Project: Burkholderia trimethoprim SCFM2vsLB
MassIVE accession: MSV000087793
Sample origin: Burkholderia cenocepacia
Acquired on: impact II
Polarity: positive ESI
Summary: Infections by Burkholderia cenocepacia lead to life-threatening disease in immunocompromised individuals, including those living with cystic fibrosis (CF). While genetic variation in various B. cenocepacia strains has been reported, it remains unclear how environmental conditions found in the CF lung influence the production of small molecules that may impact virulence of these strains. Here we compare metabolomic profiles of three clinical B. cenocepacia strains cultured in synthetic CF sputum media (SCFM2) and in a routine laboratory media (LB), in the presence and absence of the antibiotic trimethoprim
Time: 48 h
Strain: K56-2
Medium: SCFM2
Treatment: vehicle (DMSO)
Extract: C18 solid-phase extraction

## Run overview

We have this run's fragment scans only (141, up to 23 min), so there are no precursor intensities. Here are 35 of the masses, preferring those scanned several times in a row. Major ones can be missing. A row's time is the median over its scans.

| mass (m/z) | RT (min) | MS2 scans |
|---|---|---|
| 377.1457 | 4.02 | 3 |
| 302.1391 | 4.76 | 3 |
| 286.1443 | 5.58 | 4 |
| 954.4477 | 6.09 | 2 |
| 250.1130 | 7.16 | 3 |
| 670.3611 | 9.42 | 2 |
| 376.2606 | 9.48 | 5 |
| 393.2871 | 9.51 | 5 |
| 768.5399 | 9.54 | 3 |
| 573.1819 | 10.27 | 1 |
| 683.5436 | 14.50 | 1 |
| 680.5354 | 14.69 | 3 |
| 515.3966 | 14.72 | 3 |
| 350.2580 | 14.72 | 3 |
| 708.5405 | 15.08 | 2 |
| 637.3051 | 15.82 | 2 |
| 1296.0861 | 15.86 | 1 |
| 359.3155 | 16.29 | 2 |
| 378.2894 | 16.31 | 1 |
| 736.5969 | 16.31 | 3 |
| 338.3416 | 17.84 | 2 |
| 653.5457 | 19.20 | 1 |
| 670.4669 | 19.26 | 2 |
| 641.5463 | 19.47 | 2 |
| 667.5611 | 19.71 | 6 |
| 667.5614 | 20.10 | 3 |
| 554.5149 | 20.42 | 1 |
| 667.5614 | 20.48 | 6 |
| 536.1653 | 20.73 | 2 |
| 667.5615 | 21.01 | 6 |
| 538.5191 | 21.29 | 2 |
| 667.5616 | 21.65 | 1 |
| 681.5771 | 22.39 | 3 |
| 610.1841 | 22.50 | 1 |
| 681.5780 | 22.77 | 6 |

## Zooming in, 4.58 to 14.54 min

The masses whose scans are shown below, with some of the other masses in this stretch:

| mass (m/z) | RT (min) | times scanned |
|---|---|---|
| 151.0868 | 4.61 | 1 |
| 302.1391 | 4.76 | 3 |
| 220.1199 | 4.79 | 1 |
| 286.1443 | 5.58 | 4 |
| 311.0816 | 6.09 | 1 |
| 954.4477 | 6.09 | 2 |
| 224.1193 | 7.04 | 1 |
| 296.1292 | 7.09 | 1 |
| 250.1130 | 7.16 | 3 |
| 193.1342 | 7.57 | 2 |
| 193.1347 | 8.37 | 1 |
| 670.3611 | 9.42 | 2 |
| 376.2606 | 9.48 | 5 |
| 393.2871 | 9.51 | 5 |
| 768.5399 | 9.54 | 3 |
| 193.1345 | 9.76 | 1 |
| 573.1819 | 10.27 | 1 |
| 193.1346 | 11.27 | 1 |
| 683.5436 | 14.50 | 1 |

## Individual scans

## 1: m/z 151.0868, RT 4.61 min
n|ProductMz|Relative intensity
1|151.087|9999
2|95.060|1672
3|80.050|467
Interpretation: Ion formula probably C8H11N2O+. Possibly formed in the source.

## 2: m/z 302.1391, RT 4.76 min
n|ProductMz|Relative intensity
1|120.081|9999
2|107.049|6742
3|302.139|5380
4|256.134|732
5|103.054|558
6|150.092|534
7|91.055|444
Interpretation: Likely formula C17H19NO4 ([M+H]+, ion C17H20NO4+).

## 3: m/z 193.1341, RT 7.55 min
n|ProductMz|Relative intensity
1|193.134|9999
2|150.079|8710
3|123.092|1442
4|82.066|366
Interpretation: Fragments: 123.092 C7H11N2+, 82.066 C5H8N+. Likely formula C11H16N2O ([M+H]+, ion C11H17N2O+).
Chance of each structure for C11H16N2O [M+H]+: Le-pyrrolopyrazine B, CC(C)Cc1ncc2n(c1=O)CCC2 (0.22); Le-pyrrolopyrazine C, CCC(C)c1ncc2n(c1=O)CCC2 (0.08); not listed (0.70)

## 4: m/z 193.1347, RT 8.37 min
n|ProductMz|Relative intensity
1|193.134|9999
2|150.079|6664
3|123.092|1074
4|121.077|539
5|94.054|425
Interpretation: Assigned product ions: 123.092 C7H11N2+, 121.077 C7H9N2+. Likely formula C11H16N2O ([M+H]+, ion C11H17N2O+).
Chance of each structure for C11H16N2O [M+H]+: Le-pyrrolopyrazine B, CC(C)Cc1ncc2n(c1=O)CCC2 (0.22); Le-pyrrolopyrazine C, CCC(C)c1ncc2n(c1=O)CCC2 (0.08); not listed (0.70)

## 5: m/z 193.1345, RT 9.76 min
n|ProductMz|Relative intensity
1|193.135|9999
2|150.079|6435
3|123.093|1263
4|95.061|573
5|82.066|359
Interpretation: Assigned ions: 123.093 C7H11N2+, 95.061 C5H7N2+, 82.066 C5H8N+. Likely formula C11H16N2O ([M+H]+, ion C11H17N2O+).
Chance of each structure for C11H16N2O [M+H]+: Le-pyrrolopyrazine B, CC(C)Cc1ncc2n(c1=O)CCC2 (0.22); Le-pyrrolopyrazine C, CCC(C)c1ncc2n(c1=O)CCC2 (0.08); not listed (0.70)

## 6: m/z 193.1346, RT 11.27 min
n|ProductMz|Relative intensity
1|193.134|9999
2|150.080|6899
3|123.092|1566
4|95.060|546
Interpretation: Fragment formulas: 123.092 C7H11N2+, 95.060 C5H7N2+. Likely formula C11H16N2O ([M+H]+, ion C11H17N2O+).
Chance of each structure for C11H16N2O [M+H]+: Le-pyrrolopyrazine B, CC(C)Cc1ncc2n(c1=O)CCC2 (0.22); Le-pyrrolopyrazine C, CCC(C)c1ncc2n(c1=O)CCC2 (0.08); not listed (0.70)

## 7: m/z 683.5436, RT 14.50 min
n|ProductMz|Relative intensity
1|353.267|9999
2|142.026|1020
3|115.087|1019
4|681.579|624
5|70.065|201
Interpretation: Ion formula probably C38H76NaO8+. A better scan would help confirm this.

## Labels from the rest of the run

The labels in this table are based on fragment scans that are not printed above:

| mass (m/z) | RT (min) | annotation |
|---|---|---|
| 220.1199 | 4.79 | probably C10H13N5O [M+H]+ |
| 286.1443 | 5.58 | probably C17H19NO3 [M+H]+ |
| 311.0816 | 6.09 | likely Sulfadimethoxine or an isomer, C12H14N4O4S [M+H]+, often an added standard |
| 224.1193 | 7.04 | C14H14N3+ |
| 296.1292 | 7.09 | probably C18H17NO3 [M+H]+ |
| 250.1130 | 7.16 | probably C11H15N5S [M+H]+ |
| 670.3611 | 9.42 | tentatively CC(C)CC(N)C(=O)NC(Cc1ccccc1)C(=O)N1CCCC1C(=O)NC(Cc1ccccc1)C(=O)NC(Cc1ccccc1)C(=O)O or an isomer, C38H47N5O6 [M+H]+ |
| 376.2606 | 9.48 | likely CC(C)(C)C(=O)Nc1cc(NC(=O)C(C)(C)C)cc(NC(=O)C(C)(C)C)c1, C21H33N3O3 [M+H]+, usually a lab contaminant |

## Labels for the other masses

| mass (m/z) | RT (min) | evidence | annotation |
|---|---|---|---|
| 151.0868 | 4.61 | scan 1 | tentatively C8H11N2O+ |
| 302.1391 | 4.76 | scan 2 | probably C17H19NO4 [M+H]+ |
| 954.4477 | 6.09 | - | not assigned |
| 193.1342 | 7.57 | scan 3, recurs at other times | probably C11H16N2O [M+H]+ (perhaps background, or a peak's tail) |
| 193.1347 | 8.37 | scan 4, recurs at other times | probably C11H16N2O [M+H]+ (perhaps background, or a peak's tail) |
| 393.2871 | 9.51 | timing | probably [M+NH4]+ of the molecule that gives 376.2606 (C21H33N3O3), usually a lab contaminant |
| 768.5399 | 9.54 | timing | probably [2M+NH4]+ of the molecule that gives 376.2606 (C21H33N3O3), usually a lab contaminant |
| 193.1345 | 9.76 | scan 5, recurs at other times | probably C11H16N2O [M+H]+ (perhaps background, or a peak's tail) |
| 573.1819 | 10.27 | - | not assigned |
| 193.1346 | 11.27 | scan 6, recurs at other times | probably C11H16N2O [M+H]+ (perhaps background, or a peak's tail) |
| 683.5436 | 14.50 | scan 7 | tentatively C38H76NaO8+ |

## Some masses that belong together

- At 9.48 min, 3 masses probably come from one molecule, likely CC(C)(C)C(=O)Nc1cc(NC(=O)C(C)(C)C)cc(NC(=O)C(C)(C)C)c1 (C21H33N3O3), usually a lab contaminant: 376.2606 [M+H]+, 393.2871 [M+NH4]+ and 768.5399 [2M+NH4]+.